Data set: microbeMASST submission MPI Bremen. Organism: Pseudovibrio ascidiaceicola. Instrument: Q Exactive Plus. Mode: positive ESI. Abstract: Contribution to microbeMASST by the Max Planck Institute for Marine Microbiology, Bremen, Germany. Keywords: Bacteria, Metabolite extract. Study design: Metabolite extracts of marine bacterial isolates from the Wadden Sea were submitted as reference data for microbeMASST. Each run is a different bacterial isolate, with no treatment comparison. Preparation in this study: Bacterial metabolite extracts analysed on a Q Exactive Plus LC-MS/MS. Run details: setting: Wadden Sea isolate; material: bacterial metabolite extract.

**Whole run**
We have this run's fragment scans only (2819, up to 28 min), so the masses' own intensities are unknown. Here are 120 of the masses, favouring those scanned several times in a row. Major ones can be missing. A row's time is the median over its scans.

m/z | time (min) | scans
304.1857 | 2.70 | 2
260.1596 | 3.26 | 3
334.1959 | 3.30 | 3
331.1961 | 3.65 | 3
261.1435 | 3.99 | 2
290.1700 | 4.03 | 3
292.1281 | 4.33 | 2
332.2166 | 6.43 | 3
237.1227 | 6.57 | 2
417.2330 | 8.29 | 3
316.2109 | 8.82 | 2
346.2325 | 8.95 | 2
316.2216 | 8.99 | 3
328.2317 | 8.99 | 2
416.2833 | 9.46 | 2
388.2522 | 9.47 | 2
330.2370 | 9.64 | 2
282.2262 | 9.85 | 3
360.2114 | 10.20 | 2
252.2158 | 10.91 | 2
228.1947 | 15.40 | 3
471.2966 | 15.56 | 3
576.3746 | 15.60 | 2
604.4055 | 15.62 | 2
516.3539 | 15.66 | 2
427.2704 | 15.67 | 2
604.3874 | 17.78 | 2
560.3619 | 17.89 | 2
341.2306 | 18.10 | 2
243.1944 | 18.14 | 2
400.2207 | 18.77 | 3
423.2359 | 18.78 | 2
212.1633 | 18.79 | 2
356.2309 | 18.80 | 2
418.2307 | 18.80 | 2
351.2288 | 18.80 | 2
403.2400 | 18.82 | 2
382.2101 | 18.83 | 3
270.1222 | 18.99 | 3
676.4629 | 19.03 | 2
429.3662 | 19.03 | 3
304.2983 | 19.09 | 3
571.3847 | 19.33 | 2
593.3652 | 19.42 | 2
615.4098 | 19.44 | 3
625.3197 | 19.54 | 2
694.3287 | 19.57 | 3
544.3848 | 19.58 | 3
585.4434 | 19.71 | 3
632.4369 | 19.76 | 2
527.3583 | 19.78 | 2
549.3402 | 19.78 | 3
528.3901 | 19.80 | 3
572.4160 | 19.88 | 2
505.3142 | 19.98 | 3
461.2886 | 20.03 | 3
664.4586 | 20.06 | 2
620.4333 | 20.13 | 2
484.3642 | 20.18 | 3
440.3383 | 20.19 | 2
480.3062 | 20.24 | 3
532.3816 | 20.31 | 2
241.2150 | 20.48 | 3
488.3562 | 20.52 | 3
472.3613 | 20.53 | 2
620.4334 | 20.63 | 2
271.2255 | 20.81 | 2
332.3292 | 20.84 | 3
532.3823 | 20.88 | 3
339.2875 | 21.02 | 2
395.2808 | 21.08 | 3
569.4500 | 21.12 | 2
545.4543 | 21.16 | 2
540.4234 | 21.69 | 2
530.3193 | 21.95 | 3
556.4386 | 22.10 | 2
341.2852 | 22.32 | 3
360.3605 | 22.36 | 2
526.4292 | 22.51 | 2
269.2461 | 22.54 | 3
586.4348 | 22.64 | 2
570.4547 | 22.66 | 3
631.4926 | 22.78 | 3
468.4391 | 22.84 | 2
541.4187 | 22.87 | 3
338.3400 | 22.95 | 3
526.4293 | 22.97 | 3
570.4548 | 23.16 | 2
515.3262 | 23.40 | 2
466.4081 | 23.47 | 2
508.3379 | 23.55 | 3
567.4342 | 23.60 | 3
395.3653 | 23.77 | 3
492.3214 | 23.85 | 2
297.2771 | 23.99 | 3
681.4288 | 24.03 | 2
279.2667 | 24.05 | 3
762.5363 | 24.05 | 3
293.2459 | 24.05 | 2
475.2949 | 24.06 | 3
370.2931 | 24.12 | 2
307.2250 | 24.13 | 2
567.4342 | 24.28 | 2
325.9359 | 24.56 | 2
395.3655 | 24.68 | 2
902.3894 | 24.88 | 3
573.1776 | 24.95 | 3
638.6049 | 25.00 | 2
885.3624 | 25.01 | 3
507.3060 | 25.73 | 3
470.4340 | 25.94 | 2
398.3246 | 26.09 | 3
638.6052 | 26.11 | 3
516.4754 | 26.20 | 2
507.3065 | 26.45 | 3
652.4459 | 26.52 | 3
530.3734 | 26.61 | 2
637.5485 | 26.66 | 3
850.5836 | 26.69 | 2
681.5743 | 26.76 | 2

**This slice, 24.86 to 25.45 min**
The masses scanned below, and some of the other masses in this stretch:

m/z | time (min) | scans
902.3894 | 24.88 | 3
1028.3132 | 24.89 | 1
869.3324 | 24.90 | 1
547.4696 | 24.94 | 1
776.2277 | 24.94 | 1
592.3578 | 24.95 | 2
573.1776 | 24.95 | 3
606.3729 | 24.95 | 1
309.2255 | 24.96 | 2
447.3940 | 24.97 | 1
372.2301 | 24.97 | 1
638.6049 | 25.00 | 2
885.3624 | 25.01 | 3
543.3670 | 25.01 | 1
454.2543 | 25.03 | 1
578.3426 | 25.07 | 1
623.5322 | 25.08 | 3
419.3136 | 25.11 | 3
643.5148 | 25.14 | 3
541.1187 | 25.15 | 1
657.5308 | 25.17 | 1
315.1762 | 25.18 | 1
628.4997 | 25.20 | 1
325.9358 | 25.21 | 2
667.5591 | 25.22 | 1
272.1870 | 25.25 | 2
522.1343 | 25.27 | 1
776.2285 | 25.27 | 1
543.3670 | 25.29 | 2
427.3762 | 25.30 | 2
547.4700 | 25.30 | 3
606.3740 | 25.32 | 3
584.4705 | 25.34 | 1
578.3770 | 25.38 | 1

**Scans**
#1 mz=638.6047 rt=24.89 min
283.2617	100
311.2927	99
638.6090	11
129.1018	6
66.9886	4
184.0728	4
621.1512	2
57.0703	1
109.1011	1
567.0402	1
Ion formula C40H80NO4+; adduct and structure open.
Peak assignments: 283.2617 = C18H35O2+ | 311.2927 = C20H39O2+ | 638.6090 = precursor

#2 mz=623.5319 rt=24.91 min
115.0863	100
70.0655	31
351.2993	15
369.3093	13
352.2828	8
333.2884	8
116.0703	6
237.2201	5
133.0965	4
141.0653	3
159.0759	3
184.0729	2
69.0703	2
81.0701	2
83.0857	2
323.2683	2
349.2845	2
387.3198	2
Likely formula C37H70N2O5 ([M+H]+, ion C37H71N2O5+).
Peak assignments: 70.0655 = C4H8N+ | 115.0863 = C5H11N2O+ | 116.0703 = C5H10NO2+ | 237.2201 = C16H29O+ | 333.2884 = C21H37N2O+ | 351.2993 = C21H39N2O2+ | 352.2828 = C21H38NO3+ | 369.3093 = C21H41N2O3+
Chance of each structure for C37H70N2O5 [M+H]+: CCCCCCC=CCCCCCCCC(=O)OC(CCCCCCCCCCCCC)CC(=O)NC(CCCN)C(=O)O (in silico) (0.12) | CCCCCCC=CCCCCCCCC(=O)OC(CCCCCCCC)CCCCCCC(=O)NC(CCCN)C(=O)O (0.10) | CCCCCCC=CCCCCCCCC(=O)OC(CCCCCCC)CCCCCCCC(=O)NC(CCCN)C(=O)O (in silico) (0.03) | not listed (0.75)

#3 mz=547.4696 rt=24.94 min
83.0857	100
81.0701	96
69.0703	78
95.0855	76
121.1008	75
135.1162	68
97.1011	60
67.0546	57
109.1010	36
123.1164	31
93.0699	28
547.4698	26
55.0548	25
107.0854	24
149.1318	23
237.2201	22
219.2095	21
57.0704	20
Ion formula C35H63O4+; adduct and structure open.
Peak assignments: 55.0548 = C4H7+ | 57.0704 = C4H9+ | 67.0546 = C5H7+ | 69.0703 = C5H9+ | 81.0701 = C6H9+ | 83.0857 = C6H11+ | 93.0699 = C7H9+ | 95.0855 = C7H11+ | 97.1011 = C7H13+ | 107.0854 = C8H11+ | 109.1010 = C8H13+ | 121.1008 = C9H13+ | 123.1164 = C9H15+ | 135.1162 = C10H15+ | 149.1318 = C11H17+ | 219.2095 = C16H27+ | 237.2201 = C16H29O+ | 547.4698 = precursor

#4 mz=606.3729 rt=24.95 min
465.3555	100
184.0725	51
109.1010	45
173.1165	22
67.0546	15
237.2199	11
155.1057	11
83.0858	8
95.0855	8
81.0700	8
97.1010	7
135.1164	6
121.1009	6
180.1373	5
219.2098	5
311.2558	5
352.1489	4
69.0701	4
Ion formula C30H57NO9P+; adduct and structure open. Class: Glycerophospholipids.
Peak assignments: 67.0546 = C5H7+ | 69.0701 = C5H9+ | 81.0700 = C6H9+ | 83.0858 = C6H11+ | 95.0855 = C7H11+ | 97.1010 = C7H13+ | 109.1010 = C8H13+ | 121.1009 = C9H13+ | 135.1164 = C10H15+ | 155.1057 = C9H15O2+ | 173.1165 = C9H17O3+ | 180.1373 = C11H18NO+ | 184.0725 = C5H15NO4P+ | 219.2098 = C16H27+ | 237.2199 = C16H29O+ | 465.3555 = C28H49O5+

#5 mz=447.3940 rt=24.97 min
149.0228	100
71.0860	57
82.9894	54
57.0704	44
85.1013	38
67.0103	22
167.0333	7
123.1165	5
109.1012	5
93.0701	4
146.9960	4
Likely formula C26H55O3P ([M+H]+, ion C26H56O3P+).
Peak assignments: 57.0704 = C4H9+ | 71.0860 = C5H11+ | 82.9894 = H4O3P+ | 85.1013 = C6H13+ | 93.0701 = C7H9+ | 109.1012 = C8H13+ | 123.1165 = C9H15+

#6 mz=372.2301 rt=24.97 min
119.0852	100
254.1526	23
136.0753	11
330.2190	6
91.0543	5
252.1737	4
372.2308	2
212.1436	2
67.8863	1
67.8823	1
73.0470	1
Likely formula C26H29NO ([M+H]+, ion C26H30NO+).
Peak assignments: 91.0543 = C7H7+ | 119.0852 = C9H11+ | 136.0753 = C8H10NO+ | 252.1737 = C18H22N+ | 254.1526 = C17H20NO+ | 372.2308 = precursor

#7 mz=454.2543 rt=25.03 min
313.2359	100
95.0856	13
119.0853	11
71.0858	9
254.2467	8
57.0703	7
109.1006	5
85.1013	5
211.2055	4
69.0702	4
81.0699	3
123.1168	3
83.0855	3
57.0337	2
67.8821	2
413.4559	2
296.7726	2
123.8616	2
Ion formula C20H41NO8P+; adduct and structure open.
Peak assignments: 57.0703 = C4H9+ | 71.0858 = C5H11+ | 85.1013 = C6H13+ | 95.0856 = C7H11+ | 109.1006 = C8H13+ | 119.0853 = C9H11+ | 211.2055 = C14H27O+ | 254.2467 = C16H32NO+ | 313.2359 = C18H33O4+

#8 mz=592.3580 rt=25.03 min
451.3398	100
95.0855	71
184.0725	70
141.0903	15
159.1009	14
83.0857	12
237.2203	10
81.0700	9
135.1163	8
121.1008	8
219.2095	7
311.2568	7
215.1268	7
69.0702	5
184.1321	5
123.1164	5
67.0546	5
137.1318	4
Ion formula C29H55NO9P+; adduct and structure open.
Peak assignments: 67.0546 = C5H7+ | 69.0702 = C5H9+ | 81.0700 = C6H9+ | 83.0857 = C6H11+ | 95.0855 = C7H11+ | 121.1008 = C9H13+ | 123.1164 = C9H15+ | 135.1163 = C10H15+ | 137.1318 = C10H17+ | 141.0903 = C8H13O2+ | 159.1009 = C8H15O3+ | 184.0725 = C5H15NO4P+ | 184.1321 = C10H18NO2+ | 215.1268 = C11H19O4+ | 219.2095 = C16H27+ | 237.2203 = C16H29O+ | 311.2568 = C19H35O3+ | 451.3398 = C27H47O5+

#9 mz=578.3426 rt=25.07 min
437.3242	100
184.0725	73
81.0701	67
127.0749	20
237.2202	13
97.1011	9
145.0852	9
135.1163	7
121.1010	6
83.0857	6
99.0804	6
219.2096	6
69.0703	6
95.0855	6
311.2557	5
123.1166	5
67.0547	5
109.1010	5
Ion formula C28H53NO9P+; adduct and structure open.
Peak assignments: 67.0547 = C5H7+ | 69.0703 = C5H9+ | 81.0701 = C6H9+ | 83.0857 = C6H11+ | 95.0855 = C7H11+ | 97.1011 = C7H13+ | 99.0804 = C6H11O+ | 109.1010 = C8H13+ | 121.1010 = C9H13+ | 123.1166 = C9H15+ | 127.0749 = C7H11O2+ | 135.1163 = C10H15+ | 145.0852 = C7H13O3+ | 184.0725 = C5H15NO4P+ | 219.2096 = C16H27+ | 237.2202 = C16H29O+ | 437.3242 = C26H45O5+

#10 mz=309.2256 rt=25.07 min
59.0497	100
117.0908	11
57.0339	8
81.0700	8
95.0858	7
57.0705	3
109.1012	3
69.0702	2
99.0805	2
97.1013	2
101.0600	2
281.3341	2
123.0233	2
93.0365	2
Likely formula C15H32O6 ([M+H]+, ion C15H33O6+).
Peak assignments: 57.0339 = C3H5O+ | 59.0497 = C3H7O+ | 81.0700 = C6H9+ | 95.0858 = C7H11+ | 117.0908 = C6H13O2+

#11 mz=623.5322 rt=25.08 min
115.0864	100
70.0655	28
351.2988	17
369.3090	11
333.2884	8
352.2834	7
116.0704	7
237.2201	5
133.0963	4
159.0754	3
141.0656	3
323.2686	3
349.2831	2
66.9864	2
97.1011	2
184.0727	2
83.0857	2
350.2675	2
Likely formula C37H70N2O5 ([M+H]+, ion C37H71N2O5+).
Peak assignments: 70.0655 = C4H8N+ | 115.0864 = C5H11N2O+ | 116.0704 = C5H10NO2+ | 237.2201 = C16H29O+ | 333.2884 = C21H37N2O+ | 351.2988 = C21H39N2O2+ | 352.2834 = C21H38NO3+ | 369.3090 = C21H41N2O3+
Chance of each structure for C37H70N2O5 [M+H]+: CCCCCCC=CCCCCCCCC(=O)OC(CCCCCCCCCCCCC)CC(=O)NC(CCCN)C(=O)O (in silico) (0.12) | CCCCCCC=CCCCCCCCC(=O)OC(CCCCCCCC)CCCCCCC(=O)NC(CCCN)C(=O)O (0.10) | CCCCCCC=CCCCCCCCC(=O)OC(CCCCCCC)CCCCCCCC(=O)NC(CCCN)C(=O)O (in silico) (0.03) | not listed (0.75)

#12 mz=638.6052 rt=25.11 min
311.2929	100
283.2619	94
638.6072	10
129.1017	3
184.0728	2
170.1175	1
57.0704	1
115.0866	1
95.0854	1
Ion formula C40H80NO4+; adduct and structure open.
Peak assignments: 283.2619 = C18H35O2+ | 311.2929 = C20H39O2+ | 638.6072 = precursor

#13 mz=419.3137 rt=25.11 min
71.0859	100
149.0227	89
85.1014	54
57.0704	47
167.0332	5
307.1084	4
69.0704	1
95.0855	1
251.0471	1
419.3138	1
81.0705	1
C26H43O4+ fits the precursor's mass; [M+H]+ of C26H42O4. Structure not assigned.
Peak assignments: 57.0704 = C4H9+ | 71.0859 = C5H11+ | 85.1014 = C6H13+ | 149.0227 = C8H5O3+ | 167.0332 = C8H7O4+ | 419.3138 = precursor

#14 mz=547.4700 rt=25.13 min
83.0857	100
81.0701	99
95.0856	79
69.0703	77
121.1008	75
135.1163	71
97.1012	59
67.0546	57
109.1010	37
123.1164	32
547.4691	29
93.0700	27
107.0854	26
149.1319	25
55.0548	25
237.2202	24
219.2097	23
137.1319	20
Ion formula C35H63O4+; adduct and structure open. Class: Glycerolipids.
Peak assignments: 55.0548 = C4H7+ | 67.0546 = C5H7+ | 69.0703 = C5H9+ | 81.0701 = C6H9+ | 83.0857 = C6H11+ | 93.0700 = C7H9+ | 95.0856 = C7H11+ | 97.1012 = C7H13+ | 107.0854 = C8H11+ | 109.1010 = C8H13+ | 121.1008 = C9H13+ | 123.1164 = C9H15+ | 135.1163 = C10H15+ | 137.1319 = C10H17+ | 149.1319 = C11H17+ | 219.2097 = C16H27+ | 237.2202 = C16H29O+ | 547.4691 = precursor

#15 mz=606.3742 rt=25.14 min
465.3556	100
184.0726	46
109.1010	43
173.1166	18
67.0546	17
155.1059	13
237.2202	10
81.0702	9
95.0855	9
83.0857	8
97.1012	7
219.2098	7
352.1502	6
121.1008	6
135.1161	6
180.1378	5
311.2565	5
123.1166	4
Ion formula C30H57NO9P+; adduct and structure open.
Peak assignments: 67.0546 = C5H7+ | 81.0702 = C6H9+ | 83.0857 = C6H11+ | 95.0855 = C7H11+ | 97.1012 = C7H13+ | 109.1010 = C8H13+ | 121.1008 = C9H13+ | 123.1166 = C9H15+ | 135.1161 = C10H15+ | 155.1059 = C9H15O2+ | 173.1166 = C9H17O3+ | 180.1378 = C11H18NO+ | 184.0726 = C5H15NO4P+ | 219.2098 = C16H27+ | 237.2202 = C16H29O+ | 311.2565 = C19H35O3+ | 352.1502 = C14H27NO7P+ | 465.3556 = C28H49O5+

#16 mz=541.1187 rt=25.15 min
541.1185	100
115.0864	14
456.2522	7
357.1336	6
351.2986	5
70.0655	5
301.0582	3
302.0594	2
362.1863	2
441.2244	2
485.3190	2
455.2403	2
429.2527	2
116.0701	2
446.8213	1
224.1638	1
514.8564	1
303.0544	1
By mass alone: 116.0701 C5H10NO2+, 115.0864 C5H11N2O+, 70.0655 C4H8N+.

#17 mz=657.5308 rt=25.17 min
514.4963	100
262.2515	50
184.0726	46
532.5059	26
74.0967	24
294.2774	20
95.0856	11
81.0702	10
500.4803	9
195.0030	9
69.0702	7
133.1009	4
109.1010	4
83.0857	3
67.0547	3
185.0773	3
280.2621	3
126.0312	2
Best ion formula, uncertain: C37H74N2O5P+.
Peak assignments: 69.0702 = C5H9+ | 74.0967 = C4H12N+ | 81.0702 = C6H9+ | 95.0856 = C7H11+ | 184.0726 = C5H15NO4P+ | 262.2515 = C18H32N+ | 294.2774 = C19H36NO+ | 500.4803 = C34H62NO+ | 514.4963 = C35H64NO+ | 532.5059 = C35H66NO2+
Chance of each structure for C37H73N2O5P [M+H]+: CCCCCCCCCC=CCCC=CC(O)C(COP(=O)(O)CCN)NC(=O)CCCCCCCCCCCCCCCC (in silico) (0.16) | not listed (0.84)

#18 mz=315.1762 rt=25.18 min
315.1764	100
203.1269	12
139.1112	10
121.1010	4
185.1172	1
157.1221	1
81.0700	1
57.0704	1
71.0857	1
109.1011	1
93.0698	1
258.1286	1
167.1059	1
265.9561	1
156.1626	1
Candidate ion formulas, none certain: C14H28NaO6+, score 0.27. By mass alone: 157.1221 C9H17O2+, 139.1112 C9H15O+, 121.1010 C9H13+, 109.1011 C8H13+, 93.0698 C7H9+, 81.0700 C6H9+, 71.0857 C5H11+, 57.0704 C4H9+.

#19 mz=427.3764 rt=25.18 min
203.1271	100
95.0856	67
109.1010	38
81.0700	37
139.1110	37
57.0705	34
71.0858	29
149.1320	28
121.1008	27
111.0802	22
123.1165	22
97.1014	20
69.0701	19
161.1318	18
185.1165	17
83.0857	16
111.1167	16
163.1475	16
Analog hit: MG 24:1 | [M+H]+ | delta -14.0157 | -CH2. Formula C26H50O4, [M+H]+. The scaffold is a hypothesis.
Peak assignments: 57.0705 = C4H9+ | 69.0701 = C5H9+ | 71.0858 = C5H11+ | 81.0700 = C6H9+ | 83.0857 = C6H11+ | 95.0856 = C7H11+ | 97.1014 = C7H13+ | 109.1010 = C8H13+ | 111.0802 = C7H11O+ | 111.1167 = C8H15+ | 121.1008 = C9H13+ | 123.1165 = C9H15+ | 139.1110 = C9H15O+ | 149.1320 = C11H17+ | 161.1318 = C12H17+ | 163.1475 = C12H19+

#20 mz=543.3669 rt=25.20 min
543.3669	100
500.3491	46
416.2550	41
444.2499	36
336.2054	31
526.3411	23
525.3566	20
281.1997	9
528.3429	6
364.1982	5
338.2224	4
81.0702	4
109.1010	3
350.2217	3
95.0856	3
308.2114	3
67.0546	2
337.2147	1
Candidate ion formulas, none certain: C34H47N4O2+, score 0.72. Assuming C34H47N4O2+: assigned product ions: 526.3411 C34H44N3O2+, 525.3566 C34H45N4O+, 350.2217 C22H28N3O+, 338.2224 C21H28N3O+, 336.2054 C21H26N3O+, 308.2114 C20H26N3+, 281.1997 C19H25N2+, 109.1010 C8H13+, 95.0856 C7H11+, 81.0702 C6H9+, 67.0546 C5H7+. Precursor loses NH3 to 526.3411, H2O to 525.3566.

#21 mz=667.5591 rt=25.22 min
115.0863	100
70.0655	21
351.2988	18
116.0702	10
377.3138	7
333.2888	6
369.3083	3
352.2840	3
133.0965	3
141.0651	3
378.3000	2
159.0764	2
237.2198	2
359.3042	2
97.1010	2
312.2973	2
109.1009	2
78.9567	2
Likely formula C39H74N2O6 ([M+H]+, ion C39H75N2O6+).
Peak assignments: 70.0655 = C4H8N+ | 115.0863 = C5H11N2O+ | 116.0702 = C5H10NO2+ | 333.2888 = C21H37N2O+ | 351.2988 = C21H39N2O2+
Chance of each structure for C39H74N2O6 [M+H]+: CCCCCCC=CCCCCCCCC(O)CC(=O)OC(CCCCCCCCCCCCC)CC(=O)NC(CCCN)C(=O)O (in silico) (0.11) | not listed (0.89)

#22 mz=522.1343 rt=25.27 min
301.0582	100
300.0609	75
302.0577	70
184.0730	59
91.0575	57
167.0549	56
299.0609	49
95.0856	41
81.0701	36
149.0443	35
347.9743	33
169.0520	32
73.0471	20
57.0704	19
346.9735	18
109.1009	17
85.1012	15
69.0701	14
By mass alone: 149.0443 C5H9O5+, 109.1009 C8H13+, 95.0856 C7H11+, 85.1012 C6H13+, 81.0701 C6H9+, 69.0701 C5H9+, 57.0704 C4H9+.

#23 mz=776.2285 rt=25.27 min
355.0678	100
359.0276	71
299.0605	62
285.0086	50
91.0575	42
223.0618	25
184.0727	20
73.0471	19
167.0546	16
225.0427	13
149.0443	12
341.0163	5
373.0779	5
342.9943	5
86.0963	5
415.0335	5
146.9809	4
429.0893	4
Likely siloxane background ion.

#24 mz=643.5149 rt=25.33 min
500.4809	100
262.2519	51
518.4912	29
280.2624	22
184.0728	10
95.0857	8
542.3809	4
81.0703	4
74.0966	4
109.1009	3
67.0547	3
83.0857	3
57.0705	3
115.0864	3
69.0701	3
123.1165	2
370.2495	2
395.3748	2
[M+H]+ of C36H71N2O5P; a weak lead is CCCCCCCCCC=CCCC=CC(O)C(COP(=O)(O)CCN)NC(=O)CCCCCCCCCCCCCCC or something close to it.
Peak assignments: 74.0966 = C4H12N+ | 81.0703 = C6H9+ | 95.0857 = C7H11+ | 184.0728 = C5H15NO4P+ | 262.2519 = C18H32N+ | 280.2624 = C18H34NO+ | 500.4809 = C34H62NO+ | 518.4912 = C34H64NO2+
Chance of each structure for C36H71N2O5P [M+H]+: CCCCCCCCCC=CCCC=CC(O)C(COP(=O)(O)CCN)NC(=O)CCCCCCCCCCCCCCC (0.27) | not listed (0.73)

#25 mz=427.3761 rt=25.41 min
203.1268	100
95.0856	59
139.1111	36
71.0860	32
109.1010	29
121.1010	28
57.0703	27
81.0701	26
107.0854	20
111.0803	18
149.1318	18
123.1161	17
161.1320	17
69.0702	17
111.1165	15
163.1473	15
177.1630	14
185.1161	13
Likely formula C26H50O4 ([M+H]+, ion C26H51O4+).
Peak assignments: 57.0703 = C4H9+ | 69.0702 = C5H9+ | 71.0860 = C5H11+ | 81.0701 = C6H9+ | 95.0856 = C7H11+ | 107.0854 = C8H11+ | 109.1010 = C8H13+ | 111.0803 = C7H11O+ | 111.1165 = C8H15+ | 121.1010 = C9H13+ | 123.1161 = C9H15+ | 139.1111 = C9H15O+ | 149.1318 = C11H17+ | 161.1320 = C12H17+ | 163.1473 = C12H19+ | 177.1630 = C13H21+ | 185.1161 = C10H17O3+ | 203.1268 = C10H19O4+
Chance of each structure for C26H50O4 [M+H]+: Dioctyl sebacate, CCCCCCCCOC(=O)CCCCCCCCC(=O)OCCCCCCCC (0.17) | bis(6-methylheptyl) decanedioate, CC(C)CCCCCOC(=O)CCCCCCCCC(=O)OCCCCCC(C)C (0.04) | bis (2ethylhexyl) sebacate, CCCCC(CC)COC(=O)CCCCCCCCC(=O)OCC(CC)CCCC (0.03) | not listed (0.76)

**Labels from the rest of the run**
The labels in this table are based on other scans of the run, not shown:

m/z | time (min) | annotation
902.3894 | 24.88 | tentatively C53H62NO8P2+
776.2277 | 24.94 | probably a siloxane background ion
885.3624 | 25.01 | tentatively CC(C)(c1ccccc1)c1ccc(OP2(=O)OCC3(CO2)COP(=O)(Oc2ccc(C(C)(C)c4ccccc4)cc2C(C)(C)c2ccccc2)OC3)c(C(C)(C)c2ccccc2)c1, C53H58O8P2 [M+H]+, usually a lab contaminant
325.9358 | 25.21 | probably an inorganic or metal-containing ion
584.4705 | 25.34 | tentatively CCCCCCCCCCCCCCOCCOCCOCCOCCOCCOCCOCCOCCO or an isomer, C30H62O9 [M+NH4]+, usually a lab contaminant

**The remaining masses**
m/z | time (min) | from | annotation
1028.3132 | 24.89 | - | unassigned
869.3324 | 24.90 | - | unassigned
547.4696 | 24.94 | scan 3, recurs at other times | C35H63O4+ (perhaps background, or a peak's tail)
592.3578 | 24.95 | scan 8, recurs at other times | C29H55NO9P+ (perhaps background, or a peak's tail)
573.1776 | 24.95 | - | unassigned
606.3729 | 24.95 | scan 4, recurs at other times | C30H57NO9P+ (perhaps background, or a peak's tail)
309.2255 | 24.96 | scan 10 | probably C15H32O6 [M+H]+
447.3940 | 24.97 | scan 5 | probably C26H55O3P [M+H]+
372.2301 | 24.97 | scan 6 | probably C26H29NO [M+H]+
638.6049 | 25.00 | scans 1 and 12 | C40H80NO4+
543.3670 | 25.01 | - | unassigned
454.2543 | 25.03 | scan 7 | C20H41NO8P+
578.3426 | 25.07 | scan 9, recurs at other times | C28H53NO9P+ (perhaps background, or a peak's tail)
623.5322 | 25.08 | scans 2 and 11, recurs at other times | probably C37H70N2O5 [M+H]+ (perhaps background, or a peak's tail)
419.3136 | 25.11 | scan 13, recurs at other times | probably C26H42O4 [M+H]+ (perhaps background, or a peak's tail)
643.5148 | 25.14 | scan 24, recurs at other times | tentatively CCCCCCCCCC=CCCC=CC(O)C(COP(=O)(O)CCN)NC(=O)CCCCCCCCCCCCCCC or an isomer, C36H71N2O5P [M+H]+ (perhaps background, or a peak's tail)
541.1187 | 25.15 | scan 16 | unassigned
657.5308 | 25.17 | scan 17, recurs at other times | tentatively C37H74N2O5P+ (perhaps background, or a peak's tail)
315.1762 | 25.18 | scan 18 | unassigned
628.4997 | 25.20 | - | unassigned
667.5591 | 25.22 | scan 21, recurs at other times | probably C39H74N2O6 [M+H]+ (perhaps background, or a peak's tail)
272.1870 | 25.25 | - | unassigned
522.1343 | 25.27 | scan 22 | unassigned
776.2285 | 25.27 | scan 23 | probably a siloxane background ion
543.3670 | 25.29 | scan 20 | unassigned
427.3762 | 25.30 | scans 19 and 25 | probably C26H50O4 [M+H]+
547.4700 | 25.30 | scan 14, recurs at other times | C35H63O4+ (perhaps background, or a peak's tail)
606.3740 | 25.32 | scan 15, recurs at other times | C30H57NO9P+ (perhaps background, or a peak's tail)
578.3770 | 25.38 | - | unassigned